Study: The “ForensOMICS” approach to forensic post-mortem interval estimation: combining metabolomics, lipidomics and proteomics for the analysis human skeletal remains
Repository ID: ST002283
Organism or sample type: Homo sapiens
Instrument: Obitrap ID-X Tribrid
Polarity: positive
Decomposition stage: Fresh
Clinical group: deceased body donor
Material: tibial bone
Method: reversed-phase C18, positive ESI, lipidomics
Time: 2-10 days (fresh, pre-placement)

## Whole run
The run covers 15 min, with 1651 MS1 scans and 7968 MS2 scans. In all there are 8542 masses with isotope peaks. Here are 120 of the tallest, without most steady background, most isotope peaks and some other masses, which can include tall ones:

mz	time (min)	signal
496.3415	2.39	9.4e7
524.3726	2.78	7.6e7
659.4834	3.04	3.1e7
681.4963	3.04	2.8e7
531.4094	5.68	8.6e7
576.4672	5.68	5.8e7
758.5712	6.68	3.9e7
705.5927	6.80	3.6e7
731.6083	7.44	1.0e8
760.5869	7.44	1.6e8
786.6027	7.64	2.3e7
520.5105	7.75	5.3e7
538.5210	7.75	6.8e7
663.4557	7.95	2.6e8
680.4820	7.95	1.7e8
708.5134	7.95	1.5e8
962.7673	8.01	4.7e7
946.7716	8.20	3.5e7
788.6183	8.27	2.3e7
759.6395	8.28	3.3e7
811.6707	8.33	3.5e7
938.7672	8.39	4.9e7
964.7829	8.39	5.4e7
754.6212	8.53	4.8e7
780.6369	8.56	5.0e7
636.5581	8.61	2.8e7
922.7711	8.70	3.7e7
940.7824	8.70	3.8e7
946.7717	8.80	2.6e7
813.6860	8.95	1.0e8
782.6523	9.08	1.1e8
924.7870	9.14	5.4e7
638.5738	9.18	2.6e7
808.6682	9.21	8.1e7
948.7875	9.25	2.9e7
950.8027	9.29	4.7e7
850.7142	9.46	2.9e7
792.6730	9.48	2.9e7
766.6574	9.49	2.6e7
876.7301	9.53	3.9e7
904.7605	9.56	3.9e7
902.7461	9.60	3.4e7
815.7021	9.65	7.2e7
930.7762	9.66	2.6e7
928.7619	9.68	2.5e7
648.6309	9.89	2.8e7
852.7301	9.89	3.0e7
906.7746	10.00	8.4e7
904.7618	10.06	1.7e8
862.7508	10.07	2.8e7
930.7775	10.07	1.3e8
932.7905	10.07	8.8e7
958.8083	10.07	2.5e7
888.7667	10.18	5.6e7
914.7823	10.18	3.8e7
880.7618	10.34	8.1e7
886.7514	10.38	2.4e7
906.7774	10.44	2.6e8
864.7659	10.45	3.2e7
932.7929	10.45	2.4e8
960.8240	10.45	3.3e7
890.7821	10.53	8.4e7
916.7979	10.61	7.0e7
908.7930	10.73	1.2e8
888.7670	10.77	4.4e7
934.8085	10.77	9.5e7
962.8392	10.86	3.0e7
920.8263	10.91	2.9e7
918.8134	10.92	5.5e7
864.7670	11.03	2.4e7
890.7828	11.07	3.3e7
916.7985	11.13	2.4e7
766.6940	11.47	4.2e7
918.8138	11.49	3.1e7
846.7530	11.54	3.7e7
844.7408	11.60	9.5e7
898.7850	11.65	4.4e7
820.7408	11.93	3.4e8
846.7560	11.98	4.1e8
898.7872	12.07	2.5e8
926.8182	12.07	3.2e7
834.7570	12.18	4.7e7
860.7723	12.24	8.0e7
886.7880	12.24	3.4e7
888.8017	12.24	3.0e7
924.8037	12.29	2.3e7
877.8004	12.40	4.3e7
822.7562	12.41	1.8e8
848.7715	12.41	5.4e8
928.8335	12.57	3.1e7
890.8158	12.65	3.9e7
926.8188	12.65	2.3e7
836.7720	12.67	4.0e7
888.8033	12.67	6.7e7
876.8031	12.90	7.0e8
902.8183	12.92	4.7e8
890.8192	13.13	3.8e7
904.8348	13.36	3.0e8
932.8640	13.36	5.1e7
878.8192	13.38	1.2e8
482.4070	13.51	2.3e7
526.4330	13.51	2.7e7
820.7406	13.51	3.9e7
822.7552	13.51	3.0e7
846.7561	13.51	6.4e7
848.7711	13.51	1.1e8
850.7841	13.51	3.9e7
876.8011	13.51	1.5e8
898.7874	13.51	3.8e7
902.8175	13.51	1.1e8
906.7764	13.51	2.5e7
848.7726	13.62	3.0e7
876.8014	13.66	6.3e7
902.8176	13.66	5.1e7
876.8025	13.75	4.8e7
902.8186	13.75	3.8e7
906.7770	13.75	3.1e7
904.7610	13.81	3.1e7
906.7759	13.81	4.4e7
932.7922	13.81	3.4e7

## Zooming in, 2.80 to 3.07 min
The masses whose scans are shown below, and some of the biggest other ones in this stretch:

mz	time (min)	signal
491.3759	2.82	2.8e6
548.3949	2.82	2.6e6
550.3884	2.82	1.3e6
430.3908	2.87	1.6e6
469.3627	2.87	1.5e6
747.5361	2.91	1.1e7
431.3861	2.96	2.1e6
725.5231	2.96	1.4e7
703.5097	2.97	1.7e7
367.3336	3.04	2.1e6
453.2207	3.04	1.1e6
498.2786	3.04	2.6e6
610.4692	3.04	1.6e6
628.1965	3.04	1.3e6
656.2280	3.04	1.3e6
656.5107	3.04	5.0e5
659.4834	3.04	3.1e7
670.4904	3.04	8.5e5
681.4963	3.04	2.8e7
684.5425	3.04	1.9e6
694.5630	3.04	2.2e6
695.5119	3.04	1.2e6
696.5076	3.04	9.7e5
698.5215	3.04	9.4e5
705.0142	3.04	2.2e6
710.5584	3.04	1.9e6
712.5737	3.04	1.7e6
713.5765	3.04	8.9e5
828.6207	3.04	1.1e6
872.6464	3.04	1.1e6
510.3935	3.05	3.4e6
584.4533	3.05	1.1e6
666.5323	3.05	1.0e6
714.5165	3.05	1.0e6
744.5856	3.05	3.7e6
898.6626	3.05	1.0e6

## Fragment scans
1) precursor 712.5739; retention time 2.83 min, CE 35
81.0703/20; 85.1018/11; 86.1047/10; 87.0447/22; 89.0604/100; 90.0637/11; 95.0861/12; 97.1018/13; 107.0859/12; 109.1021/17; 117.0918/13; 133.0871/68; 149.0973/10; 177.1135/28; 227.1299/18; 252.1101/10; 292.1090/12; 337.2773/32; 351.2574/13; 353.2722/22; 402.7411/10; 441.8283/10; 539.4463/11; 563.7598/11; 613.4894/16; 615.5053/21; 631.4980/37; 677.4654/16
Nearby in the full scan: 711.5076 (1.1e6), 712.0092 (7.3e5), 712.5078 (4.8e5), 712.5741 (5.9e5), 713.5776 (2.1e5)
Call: Fragments with one fitting formula: 107.0859 C8H11+, 97.1018 C7H13+, 95.0861 C7H11+, 89.0604 C4H9O2+, 87.0447 C4H7O2+, 85.1018 C6H13+, 81.0703 C6H9+. Formula: undetermined. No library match. The spectrum may be mixed.

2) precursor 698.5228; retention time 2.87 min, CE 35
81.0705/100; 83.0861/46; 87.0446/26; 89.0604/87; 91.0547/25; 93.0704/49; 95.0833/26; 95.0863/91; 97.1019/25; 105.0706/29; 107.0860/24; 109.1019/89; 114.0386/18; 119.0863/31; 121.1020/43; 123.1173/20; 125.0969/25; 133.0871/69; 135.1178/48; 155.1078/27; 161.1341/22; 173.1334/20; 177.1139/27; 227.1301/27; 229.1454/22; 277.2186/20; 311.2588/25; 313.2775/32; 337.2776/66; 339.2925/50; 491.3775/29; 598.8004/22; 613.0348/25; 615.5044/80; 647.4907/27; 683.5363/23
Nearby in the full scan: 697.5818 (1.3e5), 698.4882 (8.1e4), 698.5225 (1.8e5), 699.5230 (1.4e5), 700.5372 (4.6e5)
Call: Fragments with one fitting formula: 173.1334 C13H17+, 125.0969 C8H13O+, 123.1173 C9H15+, 109.1019 C8H13+, 107.0860 C8H11+, 105.0706 C8H9+, 97.1019 C7H13+, 93.0704 C7H9+, 91.0547 C7H7+, 89.0604 C4H9O2+, 87.0446 C4H7O2+, 83.0861 C6H11+, 81.0705 C6H9+. Formula: undetermined. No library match.

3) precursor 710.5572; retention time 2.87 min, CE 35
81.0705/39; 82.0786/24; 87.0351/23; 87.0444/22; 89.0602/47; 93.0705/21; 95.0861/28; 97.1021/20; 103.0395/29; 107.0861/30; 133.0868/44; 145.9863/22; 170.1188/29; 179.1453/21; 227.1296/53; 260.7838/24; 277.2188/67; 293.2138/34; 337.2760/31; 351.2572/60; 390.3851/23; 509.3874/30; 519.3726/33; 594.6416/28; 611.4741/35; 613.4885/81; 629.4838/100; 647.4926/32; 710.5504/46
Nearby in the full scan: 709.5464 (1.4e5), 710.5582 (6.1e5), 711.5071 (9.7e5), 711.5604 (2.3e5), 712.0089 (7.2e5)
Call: Tentative composition C41H76NO8+. A better scan would help confirm this.

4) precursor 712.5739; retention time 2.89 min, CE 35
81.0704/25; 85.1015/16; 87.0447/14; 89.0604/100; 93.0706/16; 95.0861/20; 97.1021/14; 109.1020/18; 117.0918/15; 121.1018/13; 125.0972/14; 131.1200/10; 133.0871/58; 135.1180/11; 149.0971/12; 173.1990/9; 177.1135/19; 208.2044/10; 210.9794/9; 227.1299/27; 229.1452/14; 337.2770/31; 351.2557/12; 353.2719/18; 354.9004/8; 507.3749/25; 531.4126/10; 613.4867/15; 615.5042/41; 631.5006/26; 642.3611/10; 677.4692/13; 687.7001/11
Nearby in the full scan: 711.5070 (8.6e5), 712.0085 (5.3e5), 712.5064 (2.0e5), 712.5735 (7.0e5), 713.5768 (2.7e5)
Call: Fragments with one fitting formula: 95.0861 C7H11+, 93.0706 C7H9+, 89.0604 C4H9O2+, 87.0447 C4H7O2+, 85.1015 C6H13+, 81.0704 C6H9+. Formula: undetermined. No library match. The spectrum may be mixed.

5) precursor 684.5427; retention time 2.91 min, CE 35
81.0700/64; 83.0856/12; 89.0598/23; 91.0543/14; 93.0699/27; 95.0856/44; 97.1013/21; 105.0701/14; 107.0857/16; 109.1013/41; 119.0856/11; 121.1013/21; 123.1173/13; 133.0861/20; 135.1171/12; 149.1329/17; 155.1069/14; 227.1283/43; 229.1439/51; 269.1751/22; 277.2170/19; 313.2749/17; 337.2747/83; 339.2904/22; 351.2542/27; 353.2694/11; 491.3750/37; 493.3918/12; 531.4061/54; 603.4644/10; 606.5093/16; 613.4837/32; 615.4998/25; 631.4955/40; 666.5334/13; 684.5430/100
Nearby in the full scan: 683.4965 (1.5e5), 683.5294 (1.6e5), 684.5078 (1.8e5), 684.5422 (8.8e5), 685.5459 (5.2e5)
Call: Tentative composition C39H74NO8+. A better scan would help confirm this. Estimated probability 0.76.
Annotated peaks: 81.0700 C6H9+ | 83.0856 C6H11+ | 91.0543 C7H7+ | 93.0699 C7H9+ | 95.0856 C7H11+ | 97.1013 C7H13+ | 105.0701 C8H9+ | 107.0857 C8H11+ | 109.1013 C8H13+ | 119.0856 C9H11+ | 123.1173 C9H15+ | 149.1329 C11H17+ | 155.1069 C9H15O2+ | 227.1283 C12H19O4+ | 229.1439 C12H21O4+ | 269.1751 C15H25O4+ | 277.2170 C18H29O2+ | 313.2749 C19H37O3+ | 337.2747 C21H37O3+ | 339.2904 C21H39O3+ | 351.2542 C21H35O4+ | 353.2694 C21H37O4+ | 603.4644 C37H63O6+ | 606.5093 C37H68NO5+ (loss of C2H6O3) | 613.4837 C39H65O5+ | 631.4955 C39H67O6+ (loss of 2 H2O + NH3) | 666.5334 C39H72NO7+ (loss of H2O) | 684.5430 precursor

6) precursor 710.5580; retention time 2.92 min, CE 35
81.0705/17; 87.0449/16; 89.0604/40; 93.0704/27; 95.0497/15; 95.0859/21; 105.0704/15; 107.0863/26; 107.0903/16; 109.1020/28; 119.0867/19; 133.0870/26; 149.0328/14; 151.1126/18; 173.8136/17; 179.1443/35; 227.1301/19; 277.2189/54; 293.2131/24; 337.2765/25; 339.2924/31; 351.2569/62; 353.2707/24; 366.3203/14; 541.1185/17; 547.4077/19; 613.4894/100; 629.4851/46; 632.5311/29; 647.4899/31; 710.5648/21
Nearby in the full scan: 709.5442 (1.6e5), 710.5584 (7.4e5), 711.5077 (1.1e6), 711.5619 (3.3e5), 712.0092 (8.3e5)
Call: Tentative composition C41H76NO8+. A better scan would help confirm this. Estimated probability 0.70.
Annotated peaks: 81.0705 C6H9+ | 87.0449 C4H7O2+ | 93.0704 C7H9+ | 95.0497 C6H7O+ | 95.0859 C7H11+ | 105.0704 C8H9+ | 107.0863 C8H11+ | 109.1020 C8H13+ | 151.1126 C10H15O+ | 227.1301 C15H17NO+• | 293.2131 C21H27N+• | 337.2765 C24H35N+• | 339.2924 C24H37N+• | 351.2569 C24H33NO+• | 353.2707 C24H35NO+• | 647.4899 C39H67O7+ | 710.5648 precursor

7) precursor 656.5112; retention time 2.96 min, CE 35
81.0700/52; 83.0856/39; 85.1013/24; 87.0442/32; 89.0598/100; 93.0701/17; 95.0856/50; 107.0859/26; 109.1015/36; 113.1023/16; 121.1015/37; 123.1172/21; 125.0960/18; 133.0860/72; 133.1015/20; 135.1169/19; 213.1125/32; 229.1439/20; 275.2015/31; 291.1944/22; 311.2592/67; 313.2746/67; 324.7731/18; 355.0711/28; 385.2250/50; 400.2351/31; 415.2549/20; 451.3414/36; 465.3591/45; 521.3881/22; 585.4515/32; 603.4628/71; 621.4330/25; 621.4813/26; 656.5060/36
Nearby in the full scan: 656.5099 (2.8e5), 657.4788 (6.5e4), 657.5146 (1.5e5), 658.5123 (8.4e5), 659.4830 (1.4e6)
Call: [M+NH4]+ of C37H66O8; a weak lead is Bullatalicin, CCCCCCCCCCC(O)C1CCC(C(O)CCC(O)C2CCC(CCCCCCCC(O)CC3=CC(C)OC3=O)O2)O1 or something close to it. Estimated probability 0.50.
Structure candidates for C37H66O8 [M+NH4]+, most likely first: Bullatalicin, CCCCCCCCCCC(O)C1CCC(C(O)CCC(O)C2CCC(CCCCCCCC(O)CC3=CC(C)OC3=O)O2)O1: 10% | CCCCCCCCCCC(O)C(O)CCC(O)C1CCC(C2CCC(CCCCCCCC(O)CC3=CC(C)OC3=O)O2)O1: 4% | CCCCCCCCCCCCC(O)C1CCC(C(O)CCCC2CCC(C(O)CCCCC(O)CC3=CC(C)OC3=O)O2)O1: 3% | none of these: 83%
Annotated peaks: 81.0700 C6H9+ | 83.0856 C6H11+ | 85.1013 C6H13+ | 87.0442 C4H7O2+ | 93.0701 C7H9+ | 95.0856 C7H11+ | 107.0859 C8H11+ | 109.1015 C8H13+ | 123.1172 C9H15+ | 125.0960 C8H13O+ | 133.1015 C10H13+ | 213.1125 C11H17O4+ | 229.1439 C12H21O4+ | 275.2015 C18H27O2+ | 311.2592 C19H35O3+ | 313.2746 C19H37O3+ | 451.3414 C27H47O5+ | 465.3591 C28H49O5+ | 585.4515 C37H61O5+ | 603.4628 C37H63O6+ (loss of 2 H2O + NH3) | 656.5060 precursor

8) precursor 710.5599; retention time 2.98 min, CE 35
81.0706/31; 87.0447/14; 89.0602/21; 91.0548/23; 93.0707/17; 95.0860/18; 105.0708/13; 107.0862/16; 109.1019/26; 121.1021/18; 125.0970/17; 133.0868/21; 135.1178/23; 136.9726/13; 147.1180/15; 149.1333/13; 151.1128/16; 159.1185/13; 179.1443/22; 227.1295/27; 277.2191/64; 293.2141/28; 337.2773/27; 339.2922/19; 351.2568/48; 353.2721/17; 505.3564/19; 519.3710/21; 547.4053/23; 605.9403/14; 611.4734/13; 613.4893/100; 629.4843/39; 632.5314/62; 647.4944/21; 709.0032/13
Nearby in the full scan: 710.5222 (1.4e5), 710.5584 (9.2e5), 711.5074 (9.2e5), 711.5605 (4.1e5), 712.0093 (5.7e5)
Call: Tentative composition C41H76NO8+. A better scan would help confirm this. Estimated probability 0.70.
Annotated peaks: 81.0706 C6H9+ | 87.0447 C4H7O2+ | 91.0548 C7H7+ | 93.0707 C7H9+ | 95.0860 C7H11+ | 105.0708 C8H9+ | 107.0862 C8H11+ | 109.1019 C8H13+ | 125.0970 C8H13O+ | 149.1333 C11H17+ | 151.1128 C10H15O+ | 293.2141 C21H27N+• | 337.2773 C24H35N+• | 339.2922 C24H37N+• | 351.2568 C24H33NO+• | 353.2721 C24H35NO+• | 611.4734 C35H65NO7+•

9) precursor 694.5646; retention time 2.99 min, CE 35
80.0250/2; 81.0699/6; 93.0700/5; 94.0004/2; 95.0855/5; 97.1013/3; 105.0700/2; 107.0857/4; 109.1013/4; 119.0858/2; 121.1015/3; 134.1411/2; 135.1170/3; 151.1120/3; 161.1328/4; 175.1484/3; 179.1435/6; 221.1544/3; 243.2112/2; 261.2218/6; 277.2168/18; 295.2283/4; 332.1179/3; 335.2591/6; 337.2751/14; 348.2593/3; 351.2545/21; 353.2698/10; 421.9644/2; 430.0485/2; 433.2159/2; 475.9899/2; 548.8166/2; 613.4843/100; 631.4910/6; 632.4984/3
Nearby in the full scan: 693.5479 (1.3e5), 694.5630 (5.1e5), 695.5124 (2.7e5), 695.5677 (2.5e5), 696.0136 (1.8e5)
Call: Tentative composition C41H76NO7+. Estimated probability 0.62.
Annotated peaks: 81.0699 C6H9+ | 93.0700 C7H9+ | 95.0855 C7H11+ | 109.1013 C8H13+ | 161.1328 C12H17+ | 179.1435 C12H19O+ | 261.2218 C18H29O+ | 277.2168 C18H29O2+ | 335.2591 C21H35O3+ | 337.2751 C21H37O3+ | 351.2545 C21H35O4+ | 353.2698 C21H37O4+ | 613.4843 C39H65O5+ | 631.4910 C39H67O6+

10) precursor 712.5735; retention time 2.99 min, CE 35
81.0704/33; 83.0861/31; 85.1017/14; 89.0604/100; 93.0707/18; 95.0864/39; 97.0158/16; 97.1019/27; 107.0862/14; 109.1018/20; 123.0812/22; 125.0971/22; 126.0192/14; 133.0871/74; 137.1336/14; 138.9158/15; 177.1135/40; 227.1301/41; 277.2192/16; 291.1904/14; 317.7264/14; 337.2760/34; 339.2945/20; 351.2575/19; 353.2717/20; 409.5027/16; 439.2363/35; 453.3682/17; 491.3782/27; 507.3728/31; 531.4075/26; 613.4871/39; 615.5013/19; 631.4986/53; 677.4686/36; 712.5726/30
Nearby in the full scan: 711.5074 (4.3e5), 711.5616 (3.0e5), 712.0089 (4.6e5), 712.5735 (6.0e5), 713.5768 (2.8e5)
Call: Fragments with one fitting formula: 126.0192 C5H4NO3+, 123.0812 C8H11O+, 109.1018 C8H13+, 107.0862 C8H11+, 97.1019 C7H13+, 89.0604 C4H9O2+, 85.1017 C6H13+, 83.0861 C6H11+, 81.0704 C6H9+. Formula: undetermined. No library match. The spectrum may be mixed.

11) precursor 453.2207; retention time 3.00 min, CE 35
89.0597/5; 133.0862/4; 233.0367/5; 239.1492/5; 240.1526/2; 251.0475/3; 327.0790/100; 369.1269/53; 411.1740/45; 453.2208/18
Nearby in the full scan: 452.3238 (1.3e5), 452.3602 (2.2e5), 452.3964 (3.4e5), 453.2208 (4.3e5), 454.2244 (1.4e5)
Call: Ion formula C27H34O4P+; adduct and structure open. Estimated probability 0.99.
Annotated peaks: 233.0367 C12H10O3P+ | 327.0790 C18H16O4P+ | 369.1269 C21H22O4P+ (loss of C6H12) | 411.1740 C24H28O4P+ (loss of C3H6) | 453.2208 precursor

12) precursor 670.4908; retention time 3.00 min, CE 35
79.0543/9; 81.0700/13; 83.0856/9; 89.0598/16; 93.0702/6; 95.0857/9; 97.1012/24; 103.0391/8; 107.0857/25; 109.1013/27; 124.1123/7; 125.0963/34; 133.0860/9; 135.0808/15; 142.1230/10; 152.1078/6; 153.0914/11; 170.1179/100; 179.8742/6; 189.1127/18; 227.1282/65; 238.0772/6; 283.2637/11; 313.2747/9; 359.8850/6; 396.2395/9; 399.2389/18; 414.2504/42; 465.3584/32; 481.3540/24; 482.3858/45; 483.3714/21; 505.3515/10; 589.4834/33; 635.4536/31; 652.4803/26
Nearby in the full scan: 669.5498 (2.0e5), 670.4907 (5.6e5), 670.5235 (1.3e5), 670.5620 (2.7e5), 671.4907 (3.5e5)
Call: Ion C37H68NO9+, likely [M+H]+ of C37H67NO9; structure open. Estimated probability 0.93.
Annotated peaks: 79.0543 C6H7+ | 81.0700 C6H9+ | 83.0856 C6H11+ | 93.0702 C7H9+ | 95.0857 C7H11+ | 97.1012 C7H13+ | 103.0391 C4H7O3+ | 107.0857 C8H11+ | 109.1013 C8H13+ | 124.1123 C8H14N+ | 125.0963 C8H13O+ | 135.0808 C9H11O+ | 142.1230 C8H16NO+ | 152.1078 C9H14NO+ | 153.0914 C9H13O2+ | 170.1179 C9H16NO2+ | 189.1127 C9H17O4+ | 227.1282 C12H19O4+ | 283.2637 C18H35O2+ | 313.2747 C19H37O3+ | 396.2395 C21H34NO6+ | 399.2389 C21H35O7+ | 414.2504 C21H36NO7+ | 465.3584 C28H49O5+ | 481.3540 C28H49O6+ | 482.3858 C28H52NO5+ | 635.4536 C37H63O8+ (loss of H2O + NH3) | 652.4803 C37H66NO8+ (loss of H2O)

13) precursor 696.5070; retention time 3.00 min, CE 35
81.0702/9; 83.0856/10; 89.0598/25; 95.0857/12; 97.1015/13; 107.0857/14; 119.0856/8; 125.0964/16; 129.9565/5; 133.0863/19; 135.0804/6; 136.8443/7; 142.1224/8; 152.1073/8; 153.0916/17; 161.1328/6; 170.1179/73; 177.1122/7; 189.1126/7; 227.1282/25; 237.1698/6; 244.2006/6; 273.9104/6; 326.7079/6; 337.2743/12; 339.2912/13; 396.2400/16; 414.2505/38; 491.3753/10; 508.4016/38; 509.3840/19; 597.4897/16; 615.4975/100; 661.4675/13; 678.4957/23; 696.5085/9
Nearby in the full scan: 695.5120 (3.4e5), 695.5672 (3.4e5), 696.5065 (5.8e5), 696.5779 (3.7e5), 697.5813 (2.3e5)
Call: Ion C39H70NO9+; neutral C39H69NO9, RDBE 6; structure open.
Annotated peaks: 81.0702 C6H9+ | 83.0856 C6H11+ | 95.0857 C7H11+ | 97.1015 C7H13+ | 107.0857 C8H11+ | 119.0856 C9H11+ | 125.0964 C8H13O+ | 135.0804 C9H11O+ | 142.1224 C8H16NO+ | 152.1073 C9H14NO+ | 153.0916 C9H13O2+ | 161.1328 C12H17+ | 170.1179 C9H16NO2+ | 189.1126 C9H17O4+ | 227.1282 C12H19O4+ | 237.1698 C11H25O5+ | 337.2743 C21H37O3+ | 339.2912 C24H37N+• | 396.2400 C21H34NO6+ | 414.2505 C21H36NO7+ | 491.3753 C30H51O5+ | 508.4016 C30H54NO5+ | 509.3840 C30H53O6+ | 661.4675 C39H65O8+ (loss of H2O + NH3) | 678.4957 C39H68NO8+ (loss of H2O) | 696.5085 precursor

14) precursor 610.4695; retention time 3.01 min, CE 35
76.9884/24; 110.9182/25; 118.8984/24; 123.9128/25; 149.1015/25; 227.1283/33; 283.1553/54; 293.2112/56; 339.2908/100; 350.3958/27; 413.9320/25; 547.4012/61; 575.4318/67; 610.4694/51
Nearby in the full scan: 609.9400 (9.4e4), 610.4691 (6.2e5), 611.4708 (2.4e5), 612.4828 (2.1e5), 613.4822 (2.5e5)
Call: Tentative composition C32H66NO9+. What was isolated is the M+2 isotope of that ion.

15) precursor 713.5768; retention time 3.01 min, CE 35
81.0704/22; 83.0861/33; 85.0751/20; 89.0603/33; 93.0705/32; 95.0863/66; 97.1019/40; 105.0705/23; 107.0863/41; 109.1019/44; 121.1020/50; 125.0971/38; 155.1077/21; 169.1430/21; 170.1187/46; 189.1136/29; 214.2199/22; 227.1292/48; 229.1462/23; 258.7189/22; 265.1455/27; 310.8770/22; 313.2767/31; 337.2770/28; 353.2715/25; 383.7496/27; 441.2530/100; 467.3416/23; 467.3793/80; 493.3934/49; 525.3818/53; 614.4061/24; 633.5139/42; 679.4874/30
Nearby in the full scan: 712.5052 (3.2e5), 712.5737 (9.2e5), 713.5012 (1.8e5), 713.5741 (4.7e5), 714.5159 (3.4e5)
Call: Fragments with one fitting formula: 109.1019 C8H13+, 107.0863 C8H11+, 105.0705 C8H9+, 97.1019 C7H13+, 93.0705 C7H9+, 89.0603 C4H9O2+, 83.0861 C6H11+, 81.0704 C6H9+. Formula: undetermined. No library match.

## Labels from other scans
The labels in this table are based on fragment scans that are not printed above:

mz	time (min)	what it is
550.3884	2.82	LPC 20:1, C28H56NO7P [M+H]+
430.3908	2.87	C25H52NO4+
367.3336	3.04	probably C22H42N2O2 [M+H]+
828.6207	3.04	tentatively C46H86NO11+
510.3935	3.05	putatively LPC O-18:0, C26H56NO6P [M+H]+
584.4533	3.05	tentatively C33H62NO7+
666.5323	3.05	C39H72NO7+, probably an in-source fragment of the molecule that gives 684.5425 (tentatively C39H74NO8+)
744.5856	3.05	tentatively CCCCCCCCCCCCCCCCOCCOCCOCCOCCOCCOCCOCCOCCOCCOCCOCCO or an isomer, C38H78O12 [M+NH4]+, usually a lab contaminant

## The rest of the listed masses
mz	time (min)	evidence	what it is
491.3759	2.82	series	likely an ethoxylated polymer, in a series 44.026 Da apart in neutral mass
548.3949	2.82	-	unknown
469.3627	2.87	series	likely an ethoxylated polymer, in a series 44.026 Da apart in neutral mass
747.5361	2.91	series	likely an ethoxylated polymer, in a series 44.026 Da apart in neutral mass
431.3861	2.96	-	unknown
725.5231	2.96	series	likely an ethoxylated polymer, in a series 44.026 Da apart in neutral mass
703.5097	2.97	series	likely an ethoxylated polymer, in a series 44.026 Da apart in neutral mass
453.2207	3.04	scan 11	C27H34O4P+
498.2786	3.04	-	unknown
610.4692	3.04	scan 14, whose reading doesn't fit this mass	unknown
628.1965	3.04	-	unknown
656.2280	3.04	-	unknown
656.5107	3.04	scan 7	tentatively Bullatalicin or an isomer, C37H66O8 [M+NH4]+
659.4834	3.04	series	likely an ethoxylated polymer, in a series 44.026 Da apart in neutral mass
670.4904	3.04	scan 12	probably C37H67NO9 [M+H]+
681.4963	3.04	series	likely an ethoxylated polymer, in a series 44.026 Da apart in neutral mass
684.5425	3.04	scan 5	tentatively C39H74NO8+
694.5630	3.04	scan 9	tentatively C41H76NO7+
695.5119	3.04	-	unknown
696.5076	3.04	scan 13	C39H70NO9+
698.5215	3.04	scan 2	unknown
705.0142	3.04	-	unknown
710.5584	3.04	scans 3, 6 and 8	tentatively C41H76NO8+
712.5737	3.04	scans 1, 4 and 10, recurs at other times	unknown (perhaps background, or a peak's tail)
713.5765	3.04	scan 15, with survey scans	probably an isotope peak of 712.5737
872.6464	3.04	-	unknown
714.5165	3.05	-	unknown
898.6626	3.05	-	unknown